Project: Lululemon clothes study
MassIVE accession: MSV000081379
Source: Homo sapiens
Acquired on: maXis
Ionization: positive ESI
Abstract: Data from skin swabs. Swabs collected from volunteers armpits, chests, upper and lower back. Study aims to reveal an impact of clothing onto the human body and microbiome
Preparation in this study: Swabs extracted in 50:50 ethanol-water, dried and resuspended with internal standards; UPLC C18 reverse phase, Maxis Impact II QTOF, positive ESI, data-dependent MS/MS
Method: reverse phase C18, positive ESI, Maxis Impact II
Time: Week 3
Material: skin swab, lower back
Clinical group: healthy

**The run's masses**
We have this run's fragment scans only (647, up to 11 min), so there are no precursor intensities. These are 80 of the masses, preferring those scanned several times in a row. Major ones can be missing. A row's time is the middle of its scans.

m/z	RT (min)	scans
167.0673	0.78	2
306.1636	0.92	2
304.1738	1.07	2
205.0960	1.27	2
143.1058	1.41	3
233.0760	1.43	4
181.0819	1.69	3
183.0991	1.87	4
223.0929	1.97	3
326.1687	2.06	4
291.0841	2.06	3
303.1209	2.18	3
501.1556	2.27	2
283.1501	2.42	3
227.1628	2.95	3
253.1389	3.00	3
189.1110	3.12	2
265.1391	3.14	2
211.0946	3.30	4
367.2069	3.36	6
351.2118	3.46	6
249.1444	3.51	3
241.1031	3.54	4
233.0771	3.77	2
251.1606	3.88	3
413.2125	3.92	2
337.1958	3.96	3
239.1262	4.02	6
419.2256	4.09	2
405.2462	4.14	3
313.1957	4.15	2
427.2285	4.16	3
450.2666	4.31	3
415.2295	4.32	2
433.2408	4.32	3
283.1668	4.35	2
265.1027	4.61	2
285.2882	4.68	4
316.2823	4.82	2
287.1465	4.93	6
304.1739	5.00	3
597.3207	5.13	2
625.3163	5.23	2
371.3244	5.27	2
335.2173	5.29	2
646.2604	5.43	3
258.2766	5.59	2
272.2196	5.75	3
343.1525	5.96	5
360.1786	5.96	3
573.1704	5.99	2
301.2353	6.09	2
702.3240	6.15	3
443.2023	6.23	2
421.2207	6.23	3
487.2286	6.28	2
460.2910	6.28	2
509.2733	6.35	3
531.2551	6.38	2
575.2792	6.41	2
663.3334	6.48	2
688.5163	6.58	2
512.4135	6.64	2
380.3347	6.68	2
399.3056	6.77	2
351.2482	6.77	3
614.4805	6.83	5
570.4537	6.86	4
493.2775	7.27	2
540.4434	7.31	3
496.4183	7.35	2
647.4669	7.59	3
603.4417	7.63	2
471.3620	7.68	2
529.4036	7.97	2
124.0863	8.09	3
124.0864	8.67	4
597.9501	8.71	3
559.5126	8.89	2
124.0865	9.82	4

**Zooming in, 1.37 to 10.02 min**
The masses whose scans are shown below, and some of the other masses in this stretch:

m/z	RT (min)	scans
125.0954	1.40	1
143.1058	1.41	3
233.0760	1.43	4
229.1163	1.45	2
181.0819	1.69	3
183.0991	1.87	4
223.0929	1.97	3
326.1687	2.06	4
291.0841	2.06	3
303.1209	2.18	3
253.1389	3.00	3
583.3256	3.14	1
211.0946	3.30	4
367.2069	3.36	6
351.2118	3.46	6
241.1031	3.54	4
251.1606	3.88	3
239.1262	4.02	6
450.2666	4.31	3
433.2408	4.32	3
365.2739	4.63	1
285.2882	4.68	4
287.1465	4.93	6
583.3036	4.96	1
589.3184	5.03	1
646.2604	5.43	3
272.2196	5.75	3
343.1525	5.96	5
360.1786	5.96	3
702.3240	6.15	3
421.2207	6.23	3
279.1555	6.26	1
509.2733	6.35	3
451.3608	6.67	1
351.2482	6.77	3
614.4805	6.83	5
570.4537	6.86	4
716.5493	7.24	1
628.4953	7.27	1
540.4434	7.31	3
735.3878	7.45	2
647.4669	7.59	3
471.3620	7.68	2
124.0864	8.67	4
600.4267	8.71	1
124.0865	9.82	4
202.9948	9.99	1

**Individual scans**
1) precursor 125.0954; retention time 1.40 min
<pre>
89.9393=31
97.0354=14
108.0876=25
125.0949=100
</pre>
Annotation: Best ion formula, uncertain: C8H13O+. This scan alone may not settle the call.

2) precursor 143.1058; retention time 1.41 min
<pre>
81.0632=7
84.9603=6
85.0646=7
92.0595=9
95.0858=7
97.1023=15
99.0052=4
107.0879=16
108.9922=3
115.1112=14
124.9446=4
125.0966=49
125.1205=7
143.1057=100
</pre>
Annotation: Ion C8H15O2+, likely [M+H]+ of C8H14O2; structure open.
Structure candidates for C8H14O2 [M+H]+, most likely first: CCCC1CCCC(=O)O1, p=0.28; 3,4-diethyloxolan-2-one, CCC1COC(=O)C1CC, p=0.06; 4-methyl-5-oxoheptanal, CCC(=O)C(C)CCC=O, p=0.04; none of these, p=0.62
Peaks: m/z 85.0646 C5H9O+ loss of C3H6O; m/z 95.0858 C7H11+ loss of CH4O2; m/z 97.1023 C7H13+ loss of CH2O2; m/z 115.1112 C7H15O+ loss of CO; m/z 125.0966 C8H13O+ loss of H2O; m/z 143.1057 C8H15O2+ precursor

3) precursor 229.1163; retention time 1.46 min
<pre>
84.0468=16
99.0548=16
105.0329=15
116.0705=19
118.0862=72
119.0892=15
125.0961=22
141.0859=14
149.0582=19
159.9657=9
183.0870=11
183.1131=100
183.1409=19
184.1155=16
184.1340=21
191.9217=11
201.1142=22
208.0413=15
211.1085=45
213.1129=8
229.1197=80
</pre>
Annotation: Ion C10H17N2O4+, likely [M+H]+ of C10H16N2O4; structure open.
Structure candidates for C10H16N2O4 [M+H]+, most likely first: Pyroglutamylvaline, CC(C)C(NC(=O)C1CCC(=O)N1)C(=O)O, p=0.36; none of these, p=0.64
Peaks: m/z 99.0548 C4H7N2O+; m/z 105.0329 C7H5O+; m/z 116.0705 C5H10NO2+; m/z 118.0862 C5H12NO2+; m/z 125.0961 C8H13O+; m/z 149.0582 C9H9O2+; m/z 183.1131 C9H15N2O2+ loss of CH2O2; m/z 211.1085 C10H15N2O3+ loss of H2O; m/z 229.1197 C10H17N2O4+ precursor

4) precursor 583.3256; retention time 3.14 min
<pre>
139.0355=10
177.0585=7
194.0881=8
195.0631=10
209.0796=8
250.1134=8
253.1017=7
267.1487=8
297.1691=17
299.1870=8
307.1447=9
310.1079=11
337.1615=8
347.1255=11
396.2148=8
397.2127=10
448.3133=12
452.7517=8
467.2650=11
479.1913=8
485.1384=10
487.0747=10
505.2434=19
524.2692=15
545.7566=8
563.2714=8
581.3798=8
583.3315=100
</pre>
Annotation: Best ion formula, uncertain: C25H52NaO13+. Another ion of the same compound would help confirm this.

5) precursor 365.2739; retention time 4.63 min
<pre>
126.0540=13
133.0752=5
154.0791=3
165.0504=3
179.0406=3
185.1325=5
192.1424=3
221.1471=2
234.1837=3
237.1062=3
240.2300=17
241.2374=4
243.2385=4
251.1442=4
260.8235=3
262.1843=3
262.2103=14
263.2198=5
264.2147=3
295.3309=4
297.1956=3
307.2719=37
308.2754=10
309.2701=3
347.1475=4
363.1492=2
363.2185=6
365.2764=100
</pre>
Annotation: Lauramidopropyl betaine, CCCCCCCCCCCC(=O)NCCC[N+](C)(C)CC(=O)[O-] or a close isomer (C19H38N2O3, [M+Na]+). This scan alone may not settle the call.
Peaks: m/z 165.0504 C7H10NaO3+; m/z 185.1325 C14H17+; m/z 234.1837 C13H25NNaO+; m/z 240.2300 C15H30NO+; m/z 365.2764 C19H38N2NaO3+ precursor

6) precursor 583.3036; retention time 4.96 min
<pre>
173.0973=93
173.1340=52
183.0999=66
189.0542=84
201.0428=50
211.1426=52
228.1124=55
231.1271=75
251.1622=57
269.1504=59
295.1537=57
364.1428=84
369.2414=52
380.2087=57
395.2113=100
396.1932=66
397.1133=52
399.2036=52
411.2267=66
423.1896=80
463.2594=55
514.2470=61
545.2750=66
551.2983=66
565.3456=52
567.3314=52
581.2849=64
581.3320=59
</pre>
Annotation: Best ion formula, uncertain: C28H48NaO11+.
Peaks: m/z 173.0973 C12H13O+; m/z 173.1340 C13H17+; m/z 269.1504 C16H22NaO2+; m/z 369.2414 C22H34NaO3+; m/z 395.2113 C21H31O7+; m/z 397.1133 C16H22NaO10+; m/z 411.2267 C18H35O10+; m/z 423.1896 C18H31O11+; m/z 463.2594 C22H39O10+

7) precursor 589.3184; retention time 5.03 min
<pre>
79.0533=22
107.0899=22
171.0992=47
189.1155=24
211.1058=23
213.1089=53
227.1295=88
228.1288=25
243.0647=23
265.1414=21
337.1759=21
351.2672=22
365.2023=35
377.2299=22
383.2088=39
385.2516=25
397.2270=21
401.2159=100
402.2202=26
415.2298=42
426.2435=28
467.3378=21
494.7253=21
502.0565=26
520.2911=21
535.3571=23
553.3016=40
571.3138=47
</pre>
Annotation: Best ion formula, uncertain: C29H49O12+.
Peaks: m/z 79.0533 C6H7+; m/z 227.1295 C12H19O4+; m/z 243.0647 C14H11O4+; m/z 265.1414 C15H21O4+; m/z 377.2299 C22H33O5+; m/z 383.2088 C20H31O7+; m/z 397.2270 C21H33O7+; m/z 401.2159 C20H33O8+; m/z 415.2298 C21H35O8+; m/z 467.3378 C27H47O6+; m/z 553.3016 C29H45O10+ loss of 2 H2O; m/z 571.3138 C29H47O11+ loss of H2O

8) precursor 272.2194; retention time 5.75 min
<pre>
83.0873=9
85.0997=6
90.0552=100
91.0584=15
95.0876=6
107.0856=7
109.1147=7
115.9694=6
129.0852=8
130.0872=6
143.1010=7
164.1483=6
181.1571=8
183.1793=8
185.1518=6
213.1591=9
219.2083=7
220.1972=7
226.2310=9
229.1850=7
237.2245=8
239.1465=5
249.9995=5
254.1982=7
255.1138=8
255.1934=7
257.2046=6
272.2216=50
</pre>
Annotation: Ion C15H30NO3+, likely [M+H]+ of C15H29NO3; structure open.
Peaks: m/z 83.0873 C6H11+; m/z 85.0997 C6H13+; m/z 90.0552 C3H8NO2+; m/z 107.0856 C8H11+; m/z 130.0872 C6H12NO2+; m/z 181.1571 C12H21O+ loss of C3H9NO2; m/z 185.1518 C11H21O2+ loss of C4H9NO; m/z 255.1934 C15H27O3+ loss of NH3; m/z 272.2216 C15H30NO3+ precursor

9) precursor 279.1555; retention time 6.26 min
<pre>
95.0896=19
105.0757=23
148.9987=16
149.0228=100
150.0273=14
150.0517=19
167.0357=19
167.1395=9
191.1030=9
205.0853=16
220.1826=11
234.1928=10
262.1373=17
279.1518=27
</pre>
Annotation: Tentatively Dibutyl phthalate, CCCCOC(=O)c1ccccc1C(=O)OCCCC or a related isomer (C16H22O4, [M+H]+). This scan alone may not settle the call.
Structure candidates for C16H22O4 [M+H]+, most likely first: Dibutyl phthalate, CCCCOC(=O)c1ccccc1C(=O)OCCCC, p=0.22; none of these, p=0.78
Peaks: m/z 149.0228 C8H5O3+; m/z 167.0357 C8H7O4+; m/z 205.0853 C12H13O3+ loss of C4H10O

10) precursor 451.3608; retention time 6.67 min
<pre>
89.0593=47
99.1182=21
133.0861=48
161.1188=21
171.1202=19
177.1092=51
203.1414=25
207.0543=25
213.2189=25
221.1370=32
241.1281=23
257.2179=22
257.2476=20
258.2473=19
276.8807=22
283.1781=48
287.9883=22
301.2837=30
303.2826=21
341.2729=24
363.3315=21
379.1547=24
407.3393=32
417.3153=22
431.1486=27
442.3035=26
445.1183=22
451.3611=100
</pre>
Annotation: Best ion formula, uncertain: C24H51O7+. This scan alone may not settle the call. Some main peaks are unassigned, so the spectrum may be mixed.

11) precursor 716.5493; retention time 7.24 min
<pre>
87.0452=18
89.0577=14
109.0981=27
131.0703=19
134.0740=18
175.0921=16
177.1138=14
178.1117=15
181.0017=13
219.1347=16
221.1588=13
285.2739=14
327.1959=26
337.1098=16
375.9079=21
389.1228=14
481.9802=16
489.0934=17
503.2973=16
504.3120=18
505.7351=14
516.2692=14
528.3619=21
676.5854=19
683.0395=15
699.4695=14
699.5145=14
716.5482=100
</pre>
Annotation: Best ion formula, uncertain: C36H78NO12+. This scan alone may not settle the call.

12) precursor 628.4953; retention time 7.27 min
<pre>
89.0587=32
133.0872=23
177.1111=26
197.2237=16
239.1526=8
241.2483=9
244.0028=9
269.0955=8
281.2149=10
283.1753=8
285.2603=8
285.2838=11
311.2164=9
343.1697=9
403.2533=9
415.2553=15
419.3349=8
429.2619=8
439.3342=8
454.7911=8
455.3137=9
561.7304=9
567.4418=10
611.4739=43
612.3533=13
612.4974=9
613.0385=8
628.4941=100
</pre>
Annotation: Best ion formula, uncertain: C32H70NO10+. This scan alone may not settle the call.

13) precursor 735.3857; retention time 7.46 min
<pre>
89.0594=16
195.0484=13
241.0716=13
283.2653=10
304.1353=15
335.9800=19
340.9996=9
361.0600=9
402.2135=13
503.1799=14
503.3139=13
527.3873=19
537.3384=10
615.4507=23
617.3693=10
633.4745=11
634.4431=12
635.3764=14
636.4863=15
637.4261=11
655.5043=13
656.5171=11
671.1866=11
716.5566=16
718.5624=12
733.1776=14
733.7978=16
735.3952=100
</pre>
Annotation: Small ions: 89.0594 C4H9O2+.

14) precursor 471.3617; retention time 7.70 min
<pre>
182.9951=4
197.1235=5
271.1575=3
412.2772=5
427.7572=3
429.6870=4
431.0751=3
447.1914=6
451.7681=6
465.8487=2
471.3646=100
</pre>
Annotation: Best ion formula, uncertain: C25H52NaO6+. Another ion of the same compound would help confirm this.

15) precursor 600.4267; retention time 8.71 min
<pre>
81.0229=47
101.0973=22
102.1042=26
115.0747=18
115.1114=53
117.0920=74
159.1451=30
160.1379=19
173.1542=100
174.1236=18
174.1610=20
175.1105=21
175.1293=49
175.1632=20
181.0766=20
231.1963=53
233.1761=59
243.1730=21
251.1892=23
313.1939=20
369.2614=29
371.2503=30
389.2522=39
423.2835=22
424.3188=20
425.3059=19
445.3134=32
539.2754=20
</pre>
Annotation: Small ions: 174.1610 C8H20N3O+, 102.1042 C4H12N3+.

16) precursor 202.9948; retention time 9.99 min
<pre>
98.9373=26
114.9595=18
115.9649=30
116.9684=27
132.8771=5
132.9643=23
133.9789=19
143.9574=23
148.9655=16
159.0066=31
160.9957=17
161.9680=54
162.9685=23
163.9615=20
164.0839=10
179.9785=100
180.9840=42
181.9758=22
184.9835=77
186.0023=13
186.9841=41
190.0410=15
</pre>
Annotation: Precursor loses H2O to 184.9835, CO2 to 159.0066.

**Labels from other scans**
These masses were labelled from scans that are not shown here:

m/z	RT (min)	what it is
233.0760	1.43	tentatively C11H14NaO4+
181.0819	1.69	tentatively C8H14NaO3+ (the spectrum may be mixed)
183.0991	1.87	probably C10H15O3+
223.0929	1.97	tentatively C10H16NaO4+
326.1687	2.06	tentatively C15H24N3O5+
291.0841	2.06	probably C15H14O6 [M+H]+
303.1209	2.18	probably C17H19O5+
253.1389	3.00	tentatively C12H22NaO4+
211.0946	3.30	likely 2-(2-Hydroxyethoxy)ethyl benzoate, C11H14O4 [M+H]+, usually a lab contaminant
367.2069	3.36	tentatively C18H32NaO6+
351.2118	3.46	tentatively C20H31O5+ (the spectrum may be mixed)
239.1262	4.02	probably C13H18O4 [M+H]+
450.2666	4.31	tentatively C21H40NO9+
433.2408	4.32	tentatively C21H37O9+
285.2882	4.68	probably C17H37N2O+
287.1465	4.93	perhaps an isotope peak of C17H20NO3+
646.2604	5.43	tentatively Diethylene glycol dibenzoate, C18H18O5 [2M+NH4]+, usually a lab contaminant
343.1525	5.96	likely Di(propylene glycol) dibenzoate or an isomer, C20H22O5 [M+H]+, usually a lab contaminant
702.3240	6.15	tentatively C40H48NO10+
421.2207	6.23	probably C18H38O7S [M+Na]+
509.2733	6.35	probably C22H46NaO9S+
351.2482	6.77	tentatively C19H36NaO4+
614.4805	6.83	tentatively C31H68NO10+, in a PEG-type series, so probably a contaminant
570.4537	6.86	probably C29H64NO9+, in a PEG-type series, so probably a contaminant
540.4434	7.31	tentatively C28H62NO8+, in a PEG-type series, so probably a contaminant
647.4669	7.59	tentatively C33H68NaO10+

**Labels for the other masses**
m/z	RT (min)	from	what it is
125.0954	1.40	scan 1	tentatively C8H13O+
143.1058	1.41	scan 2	probably C8H14O2 [M+H]+
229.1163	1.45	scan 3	probably C10H16N2O4 [M+H]+
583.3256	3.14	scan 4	tentatively C25H52NaO13+
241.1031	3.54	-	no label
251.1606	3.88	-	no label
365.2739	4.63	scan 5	likely Lauramidopropyl betaine or an isomer, C19H38N2O3 [M+Na]+, usually a lab contaminant
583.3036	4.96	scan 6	tentatively C28H48NaO11+
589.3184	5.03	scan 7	tentatively C29H49O12+
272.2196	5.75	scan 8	probably C15H29NO3 [M+H]+
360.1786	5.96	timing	probably [M+NH4]+ of the molecule that gives 343.1525 (likely Di(propylene glycol) dibenzoate or an isomer), usually a lab contaminant
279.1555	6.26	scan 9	tentatively Dibutyl phthalate or an isomer, C16H22O4 [M+H]+, usually a lab contaminant
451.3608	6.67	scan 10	tentatively C24H51O7+ (the spectrum may be mixed)
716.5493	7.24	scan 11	tentatively C36H78NO12+, in a PEG-type series, so probably a contaminant
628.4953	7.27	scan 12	tentatively C32H70NO10+, in a PEG-type series, so probably a contaminant
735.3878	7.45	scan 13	no label
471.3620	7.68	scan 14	tentatively C25H52NaO6+
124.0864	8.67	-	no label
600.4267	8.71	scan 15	no label
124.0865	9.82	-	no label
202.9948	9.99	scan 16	no label

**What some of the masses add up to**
- At 5.96 min, 2 masses probably come from one molecule, likely Di(propylene glycol) dibenzoate or an isomer (C20H22O5), usually a lab contaminant: 343.1525 [M+H]+ and 360.1786 [M+NH4]+.